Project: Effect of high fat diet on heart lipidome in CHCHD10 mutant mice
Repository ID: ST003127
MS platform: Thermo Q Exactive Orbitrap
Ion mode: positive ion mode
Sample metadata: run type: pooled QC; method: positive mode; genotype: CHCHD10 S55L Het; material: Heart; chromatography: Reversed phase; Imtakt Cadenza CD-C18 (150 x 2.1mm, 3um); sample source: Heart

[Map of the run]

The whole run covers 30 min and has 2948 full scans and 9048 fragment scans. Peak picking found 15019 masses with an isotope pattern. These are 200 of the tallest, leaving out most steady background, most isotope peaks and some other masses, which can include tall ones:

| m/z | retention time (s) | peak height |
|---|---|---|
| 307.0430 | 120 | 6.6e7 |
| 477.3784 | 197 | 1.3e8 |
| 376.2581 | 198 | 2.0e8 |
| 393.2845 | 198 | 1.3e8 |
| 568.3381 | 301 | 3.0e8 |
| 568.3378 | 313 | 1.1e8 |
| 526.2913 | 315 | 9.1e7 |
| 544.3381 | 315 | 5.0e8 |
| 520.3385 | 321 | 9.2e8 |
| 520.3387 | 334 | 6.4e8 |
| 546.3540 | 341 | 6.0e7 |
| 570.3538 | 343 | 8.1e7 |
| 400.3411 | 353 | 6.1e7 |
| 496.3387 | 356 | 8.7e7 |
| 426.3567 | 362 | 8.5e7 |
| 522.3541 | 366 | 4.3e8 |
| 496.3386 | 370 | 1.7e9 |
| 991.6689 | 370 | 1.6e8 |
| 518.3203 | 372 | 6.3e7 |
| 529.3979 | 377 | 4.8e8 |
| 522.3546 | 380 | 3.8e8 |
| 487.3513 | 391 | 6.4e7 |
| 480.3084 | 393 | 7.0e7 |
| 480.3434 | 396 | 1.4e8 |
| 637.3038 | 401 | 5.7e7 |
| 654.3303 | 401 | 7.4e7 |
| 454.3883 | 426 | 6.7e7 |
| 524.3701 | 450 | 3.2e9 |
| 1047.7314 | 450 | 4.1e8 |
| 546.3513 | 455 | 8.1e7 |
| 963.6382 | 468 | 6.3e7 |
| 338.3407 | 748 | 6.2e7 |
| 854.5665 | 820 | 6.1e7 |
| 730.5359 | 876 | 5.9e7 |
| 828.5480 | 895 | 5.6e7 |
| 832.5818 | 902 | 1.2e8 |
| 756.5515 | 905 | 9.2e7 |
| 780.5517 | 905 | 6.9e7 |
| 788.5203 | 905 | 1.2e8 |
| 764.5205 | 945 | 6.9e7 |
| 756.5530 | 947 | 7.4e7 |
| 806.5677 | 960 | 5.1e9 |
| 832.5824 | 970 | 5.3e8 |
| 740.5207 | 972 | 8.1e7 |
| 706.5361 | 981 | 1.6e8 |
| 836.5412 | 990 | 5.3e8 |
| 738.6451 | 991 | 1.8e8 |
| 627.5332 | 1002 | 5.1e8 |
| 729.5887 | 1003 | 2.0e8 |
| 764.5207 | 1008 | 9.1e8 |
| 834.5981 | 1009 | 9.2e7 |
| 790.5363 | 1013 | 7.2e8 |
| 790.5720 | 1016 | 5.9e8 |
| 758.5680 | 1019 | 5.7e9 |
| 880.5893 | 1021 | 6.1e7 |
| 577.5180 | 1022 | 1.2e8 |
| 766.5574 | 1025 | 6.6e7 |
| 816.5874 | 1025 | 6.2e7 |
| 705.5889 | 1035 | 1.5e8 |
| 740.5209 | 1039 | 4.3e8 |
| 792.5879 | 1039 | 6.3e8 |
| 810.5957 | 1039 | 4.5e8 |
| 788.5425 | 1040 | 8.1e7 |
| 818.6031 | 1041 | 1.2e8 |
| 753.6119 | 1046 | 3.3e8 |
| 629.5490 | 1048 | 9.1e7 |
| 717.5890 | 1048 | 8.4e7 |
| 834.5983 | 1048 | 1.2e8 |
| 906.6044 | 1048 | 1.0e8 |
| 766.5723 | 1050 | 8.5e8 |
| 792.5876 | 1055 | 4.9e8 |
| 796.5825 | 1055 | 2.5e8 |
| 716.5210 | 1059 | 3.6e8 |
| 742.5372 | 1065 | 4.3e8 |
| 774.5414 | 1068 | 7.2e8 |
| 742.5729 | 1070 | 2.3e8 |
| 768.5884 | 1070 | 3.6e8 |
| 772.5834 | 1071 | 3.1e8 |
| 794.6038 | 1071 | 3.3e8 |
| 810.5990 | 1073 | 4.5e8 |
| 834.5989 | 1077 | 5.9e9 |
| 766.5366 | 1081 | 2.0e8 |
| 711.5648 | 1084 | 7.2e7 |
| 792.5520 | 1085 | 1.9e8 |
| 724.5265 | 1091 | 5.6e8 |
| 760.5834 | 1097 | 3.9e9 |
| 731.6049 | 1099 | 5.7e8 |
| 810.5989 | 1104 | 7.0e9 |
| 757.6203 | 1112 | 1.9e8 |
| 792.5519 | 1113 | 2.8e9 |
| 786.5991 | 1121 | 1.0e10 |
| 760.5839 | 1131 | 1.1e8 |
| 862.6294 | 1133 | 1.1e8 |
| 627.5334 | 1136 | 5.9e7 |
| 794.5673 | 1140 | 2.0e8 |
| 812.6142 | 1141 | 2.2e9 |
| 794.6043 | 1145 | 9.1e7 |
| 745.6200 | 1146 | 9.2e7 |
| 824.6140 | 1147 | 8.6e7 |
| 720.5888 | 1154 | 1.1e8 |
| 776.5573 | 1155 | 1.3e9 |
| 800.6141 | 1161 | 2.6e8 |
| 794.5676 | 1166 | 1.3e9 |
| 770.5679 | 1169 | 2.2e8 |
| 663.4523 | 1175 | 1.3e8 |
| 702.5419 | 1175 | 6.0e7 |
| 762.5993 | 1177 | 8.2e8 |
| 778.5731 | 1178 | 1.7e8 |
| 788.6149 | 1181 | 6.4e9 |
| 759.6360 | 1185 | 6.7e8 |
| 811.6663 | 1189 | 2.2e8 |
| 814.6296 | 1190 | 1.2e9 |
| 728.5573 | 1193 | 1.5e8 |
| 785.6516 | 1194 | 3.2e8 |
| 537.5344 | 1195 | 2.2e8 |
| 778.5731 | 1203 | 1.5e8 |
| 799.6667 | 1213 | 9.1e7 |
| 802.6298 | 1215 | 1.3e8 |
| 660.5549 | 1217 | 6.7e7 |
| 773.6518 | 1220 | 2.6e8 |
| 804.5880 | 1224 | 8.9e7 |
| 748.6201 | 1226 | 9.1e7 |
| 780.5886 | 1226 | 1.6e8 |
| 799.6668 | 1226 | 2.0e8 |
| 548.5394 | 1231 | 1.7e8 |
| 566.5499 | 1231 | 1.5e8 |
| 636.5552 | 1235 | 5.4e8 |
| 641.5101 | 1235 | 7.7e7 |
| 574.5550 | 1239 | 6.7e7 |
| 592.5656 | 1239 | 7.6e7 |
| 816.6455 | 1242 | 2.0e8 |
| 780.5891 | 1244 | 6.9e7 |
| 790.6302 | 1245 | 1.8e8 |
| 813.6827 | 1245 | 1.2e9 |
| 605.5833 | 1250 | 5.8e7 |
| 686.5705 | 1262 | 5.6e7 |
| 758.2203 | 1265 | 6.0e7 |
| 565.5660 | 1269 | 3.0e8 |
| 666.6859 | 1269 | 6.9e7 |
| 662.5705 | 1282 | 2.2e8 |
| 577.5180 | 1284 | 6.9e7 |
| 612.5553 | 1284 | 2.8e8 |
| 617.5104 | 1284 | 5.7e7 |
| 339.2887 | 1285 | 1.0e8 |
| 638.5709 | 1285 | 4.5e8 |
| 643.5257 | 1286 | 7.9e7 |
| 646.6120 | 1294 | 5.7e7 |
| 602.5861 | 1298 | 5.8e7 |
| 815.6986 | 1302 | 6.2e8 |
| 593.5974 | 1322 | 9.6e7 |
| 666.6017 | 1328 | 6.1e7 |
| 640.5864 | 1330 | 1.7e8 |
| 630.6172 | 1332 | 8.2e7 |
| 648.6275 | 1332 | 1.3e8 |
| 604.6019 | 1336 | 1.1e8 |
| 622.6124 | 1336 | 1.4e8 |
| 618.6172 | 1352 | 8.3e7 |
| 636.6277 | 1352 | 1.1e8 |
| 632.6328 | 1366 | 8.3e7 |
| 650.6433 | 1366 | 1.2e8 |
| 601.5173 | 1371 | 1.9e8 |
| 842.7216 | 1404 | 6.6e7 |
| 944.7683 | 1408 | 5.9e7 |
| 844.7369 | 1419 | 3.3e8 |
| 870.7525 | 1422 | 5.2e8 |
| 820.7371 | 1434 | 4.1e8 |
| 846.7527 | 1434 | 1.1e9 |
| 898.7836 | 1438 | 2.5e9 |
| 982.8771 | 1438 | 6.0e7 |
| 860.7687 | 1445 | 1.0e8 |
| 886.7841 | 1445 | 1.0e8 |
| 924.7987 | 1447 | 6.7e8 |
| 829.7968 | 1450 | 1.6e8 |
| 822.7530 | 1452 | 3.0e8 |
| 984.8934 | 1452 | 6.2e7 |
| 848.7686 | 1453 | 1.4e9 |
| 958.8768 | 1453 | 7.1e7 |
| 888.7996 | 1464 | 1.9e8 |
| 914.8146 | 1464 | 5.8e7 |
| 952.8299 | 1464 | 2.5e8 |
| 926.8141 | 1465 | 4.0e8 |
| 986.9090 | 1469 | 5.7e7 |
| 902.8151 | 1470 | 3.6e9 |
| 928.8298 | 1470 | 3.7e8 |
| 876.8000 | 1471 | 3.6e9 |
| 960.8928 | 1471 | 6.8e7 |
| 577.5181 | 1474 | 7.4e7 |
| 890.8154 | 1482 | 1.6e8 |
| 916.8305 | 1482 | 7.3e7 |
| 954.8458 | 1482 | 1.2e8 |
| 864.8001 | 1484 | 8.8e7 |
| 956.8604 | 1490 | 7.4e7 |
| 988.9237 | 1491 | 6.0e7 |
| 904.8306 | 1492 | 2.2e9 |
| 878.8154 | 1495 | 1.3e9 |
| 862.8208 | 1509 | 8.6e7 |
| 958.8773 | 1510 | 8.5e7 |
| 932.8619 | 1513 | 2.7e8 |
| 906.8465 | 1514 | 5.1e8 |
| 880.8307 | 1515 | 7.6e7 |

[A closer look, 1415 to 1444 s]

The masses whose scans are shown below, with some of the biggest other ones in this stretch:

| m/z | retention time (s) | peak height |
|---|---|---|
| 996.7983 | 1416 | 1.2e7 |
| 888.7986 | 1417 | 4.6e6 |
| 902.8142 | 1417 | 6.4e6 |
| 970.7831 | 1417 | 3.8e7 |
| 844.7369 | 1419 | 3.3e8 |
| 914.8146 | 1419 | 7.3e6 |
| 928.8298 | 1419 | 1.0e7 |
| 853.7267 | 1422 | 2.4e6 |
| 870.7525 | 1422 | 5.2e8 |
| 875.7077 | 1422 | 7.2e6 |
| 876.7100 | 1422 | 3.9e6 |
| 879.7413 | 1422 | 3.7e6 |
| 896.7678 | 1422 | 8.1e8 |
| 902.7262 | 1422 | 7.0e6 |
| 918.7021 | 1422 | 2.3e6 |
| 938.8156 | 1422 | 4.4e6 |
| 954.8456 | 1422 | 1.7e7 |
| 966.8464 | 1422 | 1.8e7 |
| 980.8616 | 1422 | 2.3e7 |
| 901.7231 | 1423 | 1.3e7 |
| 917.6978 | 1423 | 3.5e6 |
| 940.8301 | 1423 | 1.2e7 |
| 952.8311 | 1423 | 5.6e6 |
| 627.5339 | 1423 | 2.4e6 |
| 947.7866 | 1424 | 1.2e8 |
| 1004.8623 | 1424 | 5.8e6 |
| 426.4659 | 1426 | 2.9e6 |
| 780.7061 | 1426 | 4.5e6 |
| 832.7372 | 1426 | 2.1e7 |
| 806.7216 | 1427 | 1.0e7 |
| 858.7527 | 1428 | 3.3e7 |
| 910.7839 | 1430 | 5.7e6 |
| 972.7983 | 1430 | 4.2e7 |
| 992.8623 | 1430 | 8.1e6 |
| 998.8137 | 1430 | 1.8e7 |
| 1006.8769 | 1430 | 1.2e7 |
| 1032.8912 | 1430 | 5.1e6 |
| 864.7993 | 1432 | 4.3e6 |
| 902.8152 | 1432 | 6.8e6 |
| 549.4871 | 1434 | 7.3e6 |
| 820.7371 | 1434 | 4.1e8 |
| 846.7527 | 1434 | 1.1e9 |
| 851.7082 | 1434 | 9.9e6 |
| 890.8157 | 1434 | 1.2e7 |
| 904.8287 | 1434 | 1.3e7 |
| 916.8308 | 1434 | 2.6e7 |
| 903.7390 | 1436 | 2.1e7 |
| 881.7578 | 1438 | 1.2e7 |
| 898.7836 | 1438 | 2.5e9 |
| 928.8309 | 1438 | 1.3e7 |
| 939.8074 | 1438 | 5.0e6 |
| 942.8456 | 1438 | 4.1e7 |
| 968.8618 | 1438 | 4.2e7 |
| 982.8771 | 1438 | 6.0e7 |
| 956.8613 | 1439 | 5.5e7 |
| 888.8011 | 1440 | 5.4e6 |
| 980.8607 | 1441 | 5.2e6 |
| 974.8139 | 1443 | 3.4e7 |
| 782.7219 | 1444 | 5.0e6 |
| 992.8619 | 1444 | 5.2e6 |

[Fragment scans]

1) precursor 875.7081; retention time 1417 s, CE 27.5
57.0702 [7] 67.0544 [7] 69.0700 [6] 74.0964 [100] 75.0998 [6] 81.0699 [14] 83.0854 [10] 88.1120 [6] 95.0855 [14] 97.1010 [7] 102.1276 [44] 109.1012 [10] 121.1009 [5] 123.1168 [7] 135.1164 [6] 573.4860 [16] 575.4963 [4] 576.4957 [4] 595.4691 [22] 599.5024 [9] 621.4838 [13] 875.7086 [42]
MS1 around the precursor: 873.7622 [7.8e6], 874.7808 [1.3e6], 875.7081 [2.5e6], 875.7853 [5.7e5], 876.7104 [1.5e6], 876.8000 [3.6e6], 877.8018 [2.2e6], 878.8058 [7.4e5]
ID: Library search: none. Formula: undetermined. Small ions: 135.1164 C10H15+, 123.1168 C9H15+, 121.1009 C9H13+, 109.1012 C8H13+, 102.1276 C6H16N+, 97.1010 C7H13+, 95.0855 C7H11+, 88.1120 C5H14N+, 83.0854 C6H11+, 81.0699 C6H9+, 74.0964 C4H12N+, 69.0700 C5H9+, 67.0544 C5H7+, 57.0702 C4H9+.

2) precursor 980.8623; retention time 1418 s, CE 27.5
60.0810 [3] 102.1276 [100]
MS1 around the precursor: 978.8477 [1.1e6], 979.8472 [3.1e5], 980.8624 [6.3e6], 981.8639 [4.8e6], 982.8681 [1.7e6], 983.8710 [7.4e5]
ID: Best ion formula, uncertain: C63H114NO6+. Estimated probability 0.72.

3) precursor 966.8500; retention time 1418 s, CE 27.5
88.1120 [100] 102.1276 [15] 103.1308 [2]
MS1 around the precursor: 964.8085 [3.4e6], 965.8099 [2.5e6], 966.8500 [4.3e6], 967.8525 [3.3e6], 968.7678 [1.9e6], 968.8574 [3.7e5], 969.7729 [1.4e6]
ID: Best ion formula, uncertain: C62H112NO6+. A better scan would help confirm this. Estimated probability 0.82.

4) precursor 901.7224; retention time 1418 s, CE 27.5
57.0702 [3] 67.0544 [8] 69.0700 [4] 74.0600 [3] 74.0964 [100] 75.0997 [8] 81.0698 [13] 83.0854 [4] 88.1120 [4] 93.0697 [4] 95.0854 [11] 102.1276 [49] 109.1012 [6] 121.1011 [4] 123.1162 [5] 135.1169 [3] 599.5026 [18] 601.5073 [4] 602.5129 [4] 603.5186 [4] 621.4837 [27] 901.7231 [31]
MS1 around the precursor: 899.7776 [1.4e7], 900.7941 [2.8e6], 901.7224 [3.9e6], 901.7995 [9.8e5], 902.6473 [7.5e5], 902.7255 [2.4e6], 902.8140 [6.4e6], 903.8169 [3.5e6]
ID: Best ion formula, uncertain: C57H98NaO6+. Some main peaks are unassigned, so the spectrum may be mixed.

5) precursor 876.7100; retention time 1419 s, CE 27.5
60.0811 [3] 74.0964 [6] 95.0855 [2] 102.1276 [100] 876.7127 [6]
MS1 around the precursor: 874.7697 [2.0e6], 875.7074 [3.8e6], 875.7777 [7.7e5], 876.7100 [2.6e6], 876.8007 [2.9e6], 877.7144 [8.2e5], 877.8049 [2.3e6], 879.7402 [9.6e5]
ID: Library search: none. Formula: undetermined. Small ions: 102.1276 C6H16N+, 74.0964 C4H12N+. The spectrum may be mixed.

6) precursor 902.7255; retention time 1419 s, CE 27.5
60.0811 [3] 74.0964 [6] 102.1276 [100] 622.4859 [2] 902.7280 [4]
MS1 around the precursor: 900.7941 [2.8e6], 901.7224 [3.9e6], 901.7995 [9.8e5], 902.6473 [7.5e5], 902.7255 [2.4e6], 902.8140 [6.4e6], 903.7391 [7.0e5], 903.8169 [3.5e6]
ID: Best ion formula, uncertain: C57H98NaO6+. What was isolated is the M+1 isotope of that ion. The spectrum may be mixed.

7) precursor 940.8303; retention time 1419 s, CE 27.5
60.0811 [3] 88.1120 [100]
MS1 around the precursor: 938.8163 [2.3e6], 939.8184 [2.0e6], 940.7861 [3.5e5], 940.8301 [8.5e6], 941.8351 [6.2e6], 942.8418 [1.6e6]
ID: Best ion formula, uncertain: C60H110NO6+. Estimated probability 0.86.

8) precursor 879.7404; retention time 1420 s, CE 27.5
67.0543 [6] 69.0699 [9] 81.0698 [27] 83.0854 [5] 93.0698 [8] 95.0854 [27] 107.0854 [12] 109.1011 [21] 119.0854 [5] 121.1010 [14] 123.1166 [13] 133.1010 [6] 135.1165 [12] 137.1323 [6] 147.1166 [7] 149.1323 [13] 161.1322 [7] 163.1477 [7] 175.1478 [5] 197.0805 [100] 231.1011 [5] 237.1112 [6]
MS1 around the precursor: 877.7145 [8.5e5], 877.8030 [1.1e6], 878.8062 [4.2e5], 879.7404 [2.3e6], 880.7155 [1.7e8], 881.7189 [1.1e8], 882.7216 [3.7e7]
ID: Comes out with scan 4, and the two masses fit one molecule, C57H98O6, as [M+Na]+ there and [M+H]+ here. The ion is then C57H99O6+.
Peak formulas, by exact mass: 237.1112 C13H17O4+; 231.1011 C14H15O3+; 197.0805 C10H13O4+; 175.1478 C13H19+; 163.1477 C12H19+; 161.1322 C12H17+; 149.1323 C11H17+; 147.1166 C11H15+; 137.1323 C10H17+; 135.1165 C10H15+; 133.1010 C10H13+; 123.1166 C9H15+; 121.1010 C9H13+; 119.0854 C9H11+; 109.1011 C8H13+; 107.0854 C8H11+; 95.0854 C7H11+; 93.0698 C7H9+; 83.0854 C6H11+; 81.0698 C6H9+; 69.0699 C5H9+; 67.0543 C5H7+

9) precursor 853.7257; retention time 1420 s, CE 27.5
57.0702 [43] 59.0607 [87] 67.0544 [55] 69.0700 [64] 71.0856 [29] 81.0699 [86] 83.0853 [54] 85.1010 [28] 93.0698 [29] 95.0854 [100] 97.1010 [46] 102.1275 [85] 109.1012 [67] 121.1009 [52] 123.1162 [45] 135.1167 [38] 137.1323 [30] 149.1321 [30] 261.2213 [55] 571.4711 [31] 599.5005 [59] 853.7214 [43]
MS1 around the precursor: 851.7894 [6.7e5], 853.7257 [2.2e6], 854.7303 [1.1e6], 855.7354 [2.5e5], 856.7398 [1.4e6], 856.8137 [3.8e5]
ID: C53H98NaO6+; most likely C53H98O6 as [M+Na]+. No structure assigned. Estimated probability 0.87. Likely class: Glycerolipids.
Peak formulas, by exact mass: 853.7214 C53H98NaO6+ (precursor); 571.4711 C37H63O4+; 261.2213 C18H29O+; 149.1321 C11H17+; 137.1323 C10H17+; 135.1167 C10H15+; 123.1162 C9H15+; 121.1009 C9H13+; 109.1012 C8H13+; 97.1010 C7H13+; 95.0854 C7H11+; 93.0698 C7H9+; 85.1010 C6H13+; 83.0853 C6H11+; 81.0699 C6H9+; 71.0856 C5H11+; 69.0700 C5H9+; 67.0544 C5H7+; 57.0702 C4H9+

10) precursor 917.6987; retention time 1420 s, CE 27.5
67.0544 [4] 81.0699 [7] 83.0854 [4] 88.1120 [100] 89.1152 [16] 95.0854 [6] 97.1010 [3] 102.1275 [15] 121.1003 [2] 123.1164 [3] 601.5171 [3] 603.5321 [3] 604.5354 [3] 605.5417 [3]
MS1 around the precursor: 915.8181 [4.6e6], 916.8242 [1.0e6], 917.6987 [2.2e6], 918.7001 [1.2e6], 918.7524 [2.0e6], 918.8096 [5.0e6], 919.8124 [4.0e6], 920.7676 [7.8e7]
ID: Elutes with scan 4, and the two masses fit one molecule, C57H98O6, as [M+Na]+ there and [M+K]+ here. So this ion is probably C57H98KO6+.

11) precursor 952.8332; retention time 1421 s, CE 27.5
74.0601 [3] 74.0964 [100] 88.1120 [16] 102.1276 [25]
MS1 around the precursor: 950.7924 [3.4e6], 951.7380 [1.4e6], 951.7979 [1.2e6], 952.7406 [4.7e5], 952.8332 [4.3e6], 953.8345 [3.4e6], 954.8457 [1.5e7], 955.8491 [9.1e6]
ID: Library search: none. Formula: undetermined. Small ions: 102.1276 C6H16N+, 88.1120 C5H14N+, 74.0964 C4H12N+.

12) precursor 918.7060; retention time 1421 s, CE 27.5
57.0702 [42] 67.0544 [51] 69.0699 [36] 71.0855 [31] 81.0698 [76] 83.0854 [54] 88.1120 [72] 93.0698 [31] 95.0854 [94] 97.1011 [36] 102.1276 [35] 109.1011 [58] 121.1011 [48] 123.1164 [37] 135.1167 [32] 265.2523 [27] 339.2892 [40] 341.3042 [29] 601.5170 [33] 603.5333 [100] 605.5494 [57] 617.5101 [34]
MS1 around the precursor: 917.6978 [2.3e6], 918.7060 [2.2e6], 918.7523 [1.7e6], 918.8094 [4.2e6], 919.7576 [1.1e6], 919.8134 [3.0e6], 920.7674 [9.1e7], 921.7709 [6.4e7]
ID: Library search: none. Formula: undetermined. Small ions: 135.1167 C10H15+, 123.1164 C9H15+, 121.1011 C9H13+, 109.1011 C8H13+, 102.1276 C6H16N+, 97.1011 C7H13+, 95.0854 C7H11+, 93.0698 C7H9+, 88.1120 C5H14N+, 83.0854 C6H11+, 81.0698 C6H9+, 71.0855 C5H11+, 69.0699 C5H9+, 67.0544 C5H7+, 57.0702 C4H9+. The spectrum may be mixed.

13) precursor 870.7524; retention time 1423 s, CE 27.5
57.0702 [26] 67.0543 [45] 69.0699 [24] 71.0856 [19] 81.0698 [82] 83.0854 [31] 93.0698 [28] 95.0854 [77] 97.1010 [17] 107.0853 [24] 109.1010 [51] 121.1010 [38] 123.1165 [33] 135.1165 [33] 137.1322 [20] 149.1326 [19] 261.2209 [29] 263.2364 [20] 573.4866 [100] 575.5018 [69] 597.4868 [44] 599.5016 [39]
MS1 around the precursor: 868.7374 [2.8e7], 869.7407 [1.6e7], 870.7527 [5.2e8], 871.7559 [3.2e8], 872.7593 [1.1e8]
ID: [M+NH4]+ of TG 52:5, C55H96O6 (rule-based lipid annotation).
Peak formulas, by exact mass: 599.5016 C39H67O4+; 597.4868 C39H65O4+; 575.5018 C37H67O4+; 573.4866 C37H65O4+; 263.2364 C18H31O+; 261.2209 C18H29O+; 149.1326 C11H17+; 137.1322 C10H17+; 135.1165 C10H15+; 123.1165 C9H15+; 121.1010 C9H13+; 109.1010 C8H13+; 107.0853 C8H11+; 97.1010 C7H13+; 95.0854 C7H11+; 93.0698 C7H9+; 83.0854 C6H11+; 81.0698 C6H9+; 71.0856 C5H11+; 69.0699 C5H9+; 67.0543 C5H7+; 57.0702 C4H9+

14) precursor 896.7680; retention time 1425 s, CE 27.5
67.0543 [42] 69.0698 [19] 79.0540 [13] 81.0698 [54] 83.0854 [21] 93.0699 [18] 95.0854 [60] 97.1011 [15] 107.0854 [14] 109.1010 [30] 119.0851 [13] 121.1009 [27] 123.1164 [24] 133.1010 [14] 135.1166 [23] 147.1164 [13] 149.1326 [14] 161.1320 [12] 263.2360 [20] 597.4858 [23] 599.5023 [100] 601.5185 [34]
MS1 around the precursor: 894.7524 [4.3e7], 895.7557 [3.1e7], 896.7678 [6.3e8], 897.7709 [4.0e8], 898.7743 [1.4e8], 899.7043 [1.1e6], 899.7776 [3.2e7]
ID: Appears at about the same time as scan 4, and the two masses fit one molecule, C57H98O6, as [M+Na]+ there and [M+NH4]+ here. Lipid: TG 54:6 (C57H98O6, [M+NH4]+).
Peak formulas, by exact mass: 601.5185 C39H69O4+; 599.5023 C39H67O4+; 597.4858 C39H65O4+; 263.2360 C18H31O+; 161.1320 C12H17+; 149.1326 C11H17+; 147.1164 C11H15+; 135.1166 C10H15+; 133.1010 C10H13+; 123.1164 C9H15+; 121.1009 C9H13+; 119.0851 C9H11+; 109.1010 C8H13+; 107.0854 C8H11+; 97.1011 C7H13+; 95.0854 C7H11+; 93.0699 C7H9+; 83.0854 C6H11+; 81.0698 C6H9+; 79.0540 C6H7+; 69.0698 C5H9+; 67.0543 C5H7+

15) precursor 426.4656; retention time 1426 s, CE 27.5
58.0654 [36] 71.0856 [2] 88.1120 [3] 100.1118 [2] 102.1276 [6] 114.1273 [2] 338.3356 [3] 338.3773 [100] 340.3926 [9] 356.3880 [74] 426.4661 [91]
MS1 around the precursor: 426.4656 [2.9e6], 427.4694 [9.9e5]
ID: Ion formula C28H60NO+; adduct and structure open. Estimated probability 0.98. Likely class: Organonitrogen compounds.
Peak formulas, by exact mass: 426.4661 C28H60NO+ (precursor); 356.3880 C23H50NO+ loss of C5H10; 340.3926 C23H50N+ loss of C5H10O; 338.3773 C23H48N+ loss of C5H12O; 102.1276 C6H16N+; 58.0654 C3H8N+

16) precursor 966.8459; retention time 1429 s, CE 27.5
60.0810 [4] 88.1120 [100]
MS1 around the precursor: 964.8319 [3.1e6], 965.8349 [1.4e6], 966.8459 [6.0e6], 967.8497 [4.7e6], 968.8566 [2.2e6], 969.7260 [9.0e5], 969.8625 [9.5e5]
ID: Best ion formula, uncertain: C62H112NO6+. A better scan would help confirm this. Estimated probability 0.82.

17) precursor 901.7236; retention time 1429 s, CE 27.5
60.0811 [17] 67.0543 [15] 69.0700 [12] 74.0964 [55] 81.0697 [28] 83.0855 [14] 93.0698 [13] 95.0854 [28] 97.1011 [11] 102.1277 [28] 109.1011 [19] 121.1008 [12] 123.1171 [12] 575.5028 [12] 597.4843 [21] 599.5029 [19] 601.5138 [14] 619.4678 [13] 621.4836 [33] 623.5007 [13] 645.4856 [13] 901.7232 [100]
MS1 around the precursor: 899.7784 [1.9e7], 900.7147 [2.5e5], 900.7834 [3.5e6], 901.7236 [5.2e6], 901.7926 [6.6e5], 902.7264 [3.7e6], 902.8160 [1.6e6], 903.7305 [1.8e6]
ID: Appears at about the same time as scan 14, and the two masses fit one molecule, C57H98O6, as [M+NH4]+ there and [M+Na]+ here. That would make the ion C57H98NaO6+.
Peak formulas, by exact mass: 901.7232 C57H98NaO6+ (precursor); 645.4856 C41H66NaO4+; 621.4836 C39H66NaO4+; 619.4678 C39H64NaO4+; 601.5138 C37H70NaO4+; 599.5029 C39H67O4+; 597.4843 C37H66NaO4+; 575.5028 C37H67O4+; 123.1171 C9H15+; 121.1008 C9H13+; 109.1011 C8H13+; 97.1011 C7H13+; 95.0854 C7H11+; 93.0698 C7H9+; 83.0855 C6H11+; 81.0697 C6H9+; 69.0700 C5H9+; 67.0543 C5H7+

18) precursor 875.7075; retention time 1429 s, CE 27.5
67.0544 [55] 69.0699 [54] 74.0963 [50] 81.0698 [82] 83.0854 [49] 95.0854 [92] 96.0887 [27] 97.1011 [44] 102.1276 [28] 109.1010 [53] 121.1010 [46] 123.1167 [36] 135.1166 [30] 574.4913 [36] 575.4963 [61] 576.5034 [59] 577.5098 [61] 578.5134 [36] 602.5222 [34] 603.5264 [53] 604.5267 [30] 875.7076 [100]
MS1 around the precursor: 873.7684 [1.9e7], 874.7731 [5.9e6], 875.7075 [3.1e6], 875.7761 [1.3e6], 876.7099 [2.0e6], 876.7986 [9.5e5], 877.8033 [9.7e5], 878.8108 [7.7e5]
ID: Elutes with scan 13, and together they fit one molecule, C55H96O6, as [M+NH4]+ there and [M+Na]+ here. So this ion is probably C55H96NaO6+.
Peak formulas, by exact mass: 875.7076 C55H96NaO6+ (precursor); 135.1166 C10H15+; 123.1167 C9H15+; 121.1010 C9H13+; 109.1010 C8H13+; 97.1011 C7H13+; 95.0854 C7H11+; 83.0854 C6H11+; 81.0698 C6H9+; 69.0699 C5H9+; 67.0544 C5H7+

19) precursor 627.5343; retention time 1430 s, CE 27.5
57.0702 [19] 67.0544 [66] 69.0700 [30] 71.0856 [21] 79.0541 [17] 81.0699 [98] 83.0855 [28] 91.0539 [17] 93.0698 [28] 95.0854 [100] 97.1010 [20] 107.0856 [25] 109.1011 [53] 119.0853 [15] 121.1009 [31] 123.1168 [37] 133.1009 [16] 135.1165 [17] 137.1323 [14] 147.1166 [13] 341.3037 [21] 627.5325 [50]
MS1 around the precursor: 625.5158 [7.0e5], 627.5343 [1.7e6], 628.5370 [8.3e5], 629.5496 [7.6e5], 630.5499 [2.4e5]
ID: C41H71O4+; most likely C41H72O5 as [M+H-H2O]+. No structure assigned. Estimated probability 0.87. Likely class: Glycerolipids.
Peak formulas, by exact mass: 627.5325 C41H71O4+ (precursor); 341.3037 C21H41O3+; 147.1166 C11H15+; 137.1323 C10H17+; 135.1165 C10H15+; 133.1009 C10H13+; 123.1168 C9H15+; 121.1009 C9H13+; 119.0853 C9H11+; 109.1011 C8H13+; 107.0856 C8H11+; 97.1010 C7H13+; 95.0854 C7H11+; 93.0698 C7H9+; 91.0539 C7H7+; 83.0855 C6H11+; 81.0699 C6H9+; 79.0541 C6H7+; 71.0856 C5H11+; 69.0700 C5H9+; 67.0544 C5H7+; 57.0702 C4H9+

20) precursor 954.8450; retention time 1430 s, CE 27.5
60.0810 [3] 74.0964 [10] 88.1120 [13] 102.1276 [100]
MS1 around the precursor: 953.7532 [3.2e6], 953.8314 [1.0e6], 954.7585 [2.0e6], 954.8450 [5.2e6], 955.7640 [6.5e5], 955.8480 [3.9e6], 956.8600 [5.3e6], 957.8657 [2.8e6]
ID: Best ion formula, uncertain: C61H112NO6+. Estimated probability 0.77.

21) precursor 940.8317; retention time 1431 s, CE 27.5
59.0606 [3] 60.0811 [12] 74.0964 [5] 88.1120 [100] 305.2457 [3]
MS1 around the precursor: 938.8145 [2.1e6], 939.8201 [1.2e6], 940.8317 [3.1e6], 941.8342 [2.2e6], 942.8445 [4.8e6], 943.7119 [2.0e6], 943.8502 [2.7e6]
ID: Best ion formula, uncertain: C60H110NO6+. Estimated probability 0.86.

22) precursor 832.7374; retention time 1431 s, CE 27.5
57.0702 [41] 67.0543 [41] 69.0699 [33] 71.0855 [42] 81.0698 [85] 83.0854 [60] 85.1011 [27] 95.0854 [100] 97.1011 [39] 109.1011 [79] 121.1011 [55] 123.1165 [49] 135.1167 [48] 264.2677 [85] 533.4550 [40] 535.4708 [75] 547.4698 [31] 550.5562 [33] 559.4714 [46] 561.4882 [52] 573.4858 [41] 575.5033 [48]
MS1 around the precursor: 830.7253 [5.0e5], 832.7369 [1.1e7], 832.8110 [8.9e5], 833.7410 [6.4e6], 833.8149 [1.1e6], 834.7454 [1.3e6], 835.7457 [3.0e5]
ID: Ion formula C52H98NO6+; adduct and structure open. Estimated probability 0.99. Likely class: Glycerolipids.
Peak formulas, by exact mass: 575.5033 C37H67O4+; 573.4858 C37H65O4+; 561.4882 C36H65O4+; 559.4714 C36H63O4+; 550.5562 C36H72NO2+; 547.4698 C35H63O4+; 535.4708 C34H63O4+; 533.4550 C34H61O4+; 264.2677 C18H34N+; 135.1167 C10H15+; 123.1165 C9H15+; 121.1011 C9H13+; 109.1011 C8H13+; 97.1011 C7H13+; 95.0854 C7H11+; 85.1011 C6H13+; 83.0854 C6H11+; 81.0698 C6H9+; 71.0855 C5H11+; 69.0699 C5H9+; 67.0543 C5H7+; 57.0702 C4H9+

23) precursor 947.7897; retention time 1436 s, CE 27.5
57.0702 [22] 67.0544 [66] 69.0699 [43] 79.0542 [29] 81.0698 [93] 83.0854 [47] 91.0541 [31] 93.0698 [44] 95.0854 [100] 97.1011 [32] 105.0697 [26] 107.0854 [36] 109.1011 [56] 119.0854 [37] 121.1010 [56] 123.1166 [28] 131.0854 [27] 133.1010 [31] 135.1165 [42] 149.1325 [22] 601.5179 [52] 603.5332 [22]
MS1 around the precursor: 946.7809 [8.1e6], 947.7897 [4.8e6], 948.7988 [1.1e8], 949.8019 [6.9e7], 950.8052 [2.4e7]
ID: Best ion formula, uncertain: C61H104NO6+.

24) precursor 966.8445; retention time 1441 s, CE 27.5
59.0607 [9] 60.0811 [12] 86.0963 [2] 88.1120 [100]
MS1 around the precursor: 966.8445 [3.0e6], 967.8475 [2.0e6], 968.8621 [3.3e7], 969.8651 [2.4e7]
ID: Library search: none. Formula: undetermined. Small ions: 88.1120 C5H14N+, 60.0811 C3H10N+, 59.0607 C2H7N2+.

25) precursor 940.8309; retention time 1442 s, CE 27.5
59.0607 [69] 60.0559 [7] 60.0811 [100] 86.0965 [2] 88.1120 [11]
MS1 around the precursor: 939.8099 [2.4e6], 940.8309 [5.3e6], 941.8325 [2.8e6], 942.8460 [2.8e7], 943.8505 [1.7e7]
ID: Best ion formula, uncertain: C60H110NO6+. Estimated probability 0.61.

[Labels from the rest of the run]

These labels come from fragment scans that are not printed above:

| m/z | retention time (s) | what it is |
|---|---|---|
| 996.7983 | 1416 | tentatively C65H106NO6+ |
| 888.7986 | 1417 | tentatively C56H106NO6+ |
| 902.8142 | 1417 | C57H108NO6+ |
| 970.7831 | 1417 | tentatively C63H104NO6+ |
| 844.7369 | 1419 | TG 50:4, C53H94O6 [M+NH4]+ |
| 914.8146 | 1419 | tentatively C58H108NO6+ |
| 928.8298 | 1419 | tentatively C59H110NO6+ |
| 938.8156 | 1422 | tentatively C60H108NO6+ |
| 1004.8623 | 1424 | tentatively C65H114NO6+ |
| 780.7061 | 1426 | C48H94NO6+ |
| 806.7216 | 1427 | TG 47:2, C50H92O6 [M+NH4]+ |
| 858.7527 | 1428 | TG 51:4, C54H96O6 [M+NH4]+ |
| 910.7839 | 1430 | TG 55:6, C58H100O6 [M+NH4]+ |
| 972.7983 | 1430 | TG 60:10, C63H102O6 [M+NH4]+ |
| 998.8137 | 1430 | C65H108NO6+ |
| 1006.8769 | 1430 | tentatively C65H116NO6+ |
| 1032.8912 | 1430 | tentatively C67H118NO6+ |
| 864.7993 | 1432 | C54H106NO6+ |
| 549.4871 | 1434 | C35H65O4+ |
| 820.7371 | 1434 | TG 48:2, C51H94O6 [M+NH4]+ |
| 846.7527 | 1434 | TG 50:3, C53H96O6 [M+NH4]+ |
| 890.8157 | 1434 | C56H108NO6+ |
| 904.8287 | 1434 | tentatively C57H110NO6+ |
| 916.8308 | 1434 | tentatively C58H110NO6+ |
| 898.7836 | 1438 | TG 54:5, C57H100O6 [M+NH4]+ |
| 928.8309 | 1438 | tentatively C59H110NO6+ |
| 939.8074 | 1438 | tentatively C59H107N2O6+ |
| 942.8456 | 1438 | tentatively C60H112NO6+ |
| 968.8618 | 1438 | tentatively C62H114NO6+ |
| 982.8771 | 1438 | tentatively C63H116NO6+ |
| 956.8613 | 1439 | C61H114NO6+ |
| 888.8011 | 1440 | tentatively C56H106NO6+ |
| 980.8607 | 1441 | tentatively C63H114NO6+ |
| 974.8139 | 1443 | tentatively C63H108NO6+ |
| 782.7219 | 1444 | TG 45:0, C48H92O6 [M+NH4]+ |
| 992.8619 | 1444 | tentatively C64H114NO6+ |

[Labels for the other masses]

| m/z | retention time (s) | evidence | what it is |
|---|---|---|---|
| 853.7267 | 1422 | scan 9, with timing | probably C53H98O6 [M+Na]+, though it may just be [M+H]+ of the molecule that gives 870.7525 (TG 52:5) |
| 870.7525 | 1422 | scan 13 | TG 52:5, C55H96O6 [M+NH4]+ |
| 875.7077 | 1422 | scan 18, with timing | probably [M+Na]+ of the molecule that gives 870.7525 (TG 52:5) |
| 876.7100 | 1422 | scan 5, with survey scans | probably an isotope peak of 875.7077 |
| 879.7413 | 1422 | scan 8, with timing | probably [M+H]+ of the molecule that gives 896.7678 (TG 54:6) |
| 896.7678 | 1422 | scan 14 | TG 54:6, C57H98O6 [M+NH4]+ |
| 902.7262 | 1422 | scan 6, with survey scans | probably an isotope peak of 901.7231 |
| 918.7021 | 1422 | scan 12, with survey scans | probably an isotope peak of 917.6978 |
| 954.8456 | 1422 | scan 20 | tentatively C61H112NO6+ |
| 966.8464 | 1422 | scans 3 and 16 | tentatively C62H112NO6+ |
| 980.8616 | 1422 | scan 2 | tentatively C63H114NO6+ |
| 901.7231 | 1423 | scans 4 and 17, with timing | probably [M+Na]+ of the molecule that gives 896.7678 (TG 54:6) |
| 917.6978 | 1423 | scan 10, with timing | probably [M+K]+ of the molecule that gives 896.7678 (TG 54:6) |
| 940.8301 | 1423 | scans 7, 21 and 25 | tentatively C60H110NO6+ |
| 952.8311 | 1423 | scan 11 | unknown |
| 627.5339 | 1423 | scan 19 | probably C41H72O5 [M+H-H2O]+ |
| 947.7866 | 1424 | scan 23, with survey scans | probably an isotope peak of 946.7830 |
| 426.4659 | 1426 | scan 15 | C28H60NO+ |
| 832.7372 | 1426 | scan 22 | C52H98NO6+ |
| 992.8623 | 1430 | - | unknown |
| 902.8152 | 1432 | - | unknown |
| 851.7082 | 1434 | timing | probably [M+Na]+ of the molecule that gives 846.7527 (TG 50:3) |
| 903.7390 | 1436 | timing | probably [M+Na]+ of the molecule that gives 898.7836 (TG 54:5) |
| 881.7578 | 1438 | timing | probably [M+H]+ of the molecule that gives 898.7836 (TG 54:5) |

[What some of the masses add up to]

- At 1422 s, 4 masses probably come from one molecule, TG 54:6 (C57H98O6): 896.7678 [M+NH4]+, 879.7413 [M+H]+, 901.7231 [M+Na]+ and 917.6978 [M+K]+.
- At 1422 s, 2 masses probably come from one molecule, TG 52:5 (C55H96O6): 870.7525 [M+NH4]+ and 875.7077 [M+Na]+.
- At 1434 s, 2 masses probably come from one molecule, TG 50:3 (C53H96O6): 846.7527 [M+NH4]+ and 851.7082 [M+Na]+.
- At 1438 s, 3 masses probably come from one molecule, TG 54:5 (C57H100O6): 898.7836 [M+NH4]+, 881.7578 [M+H]+ and 903.7390 [M+Na]+.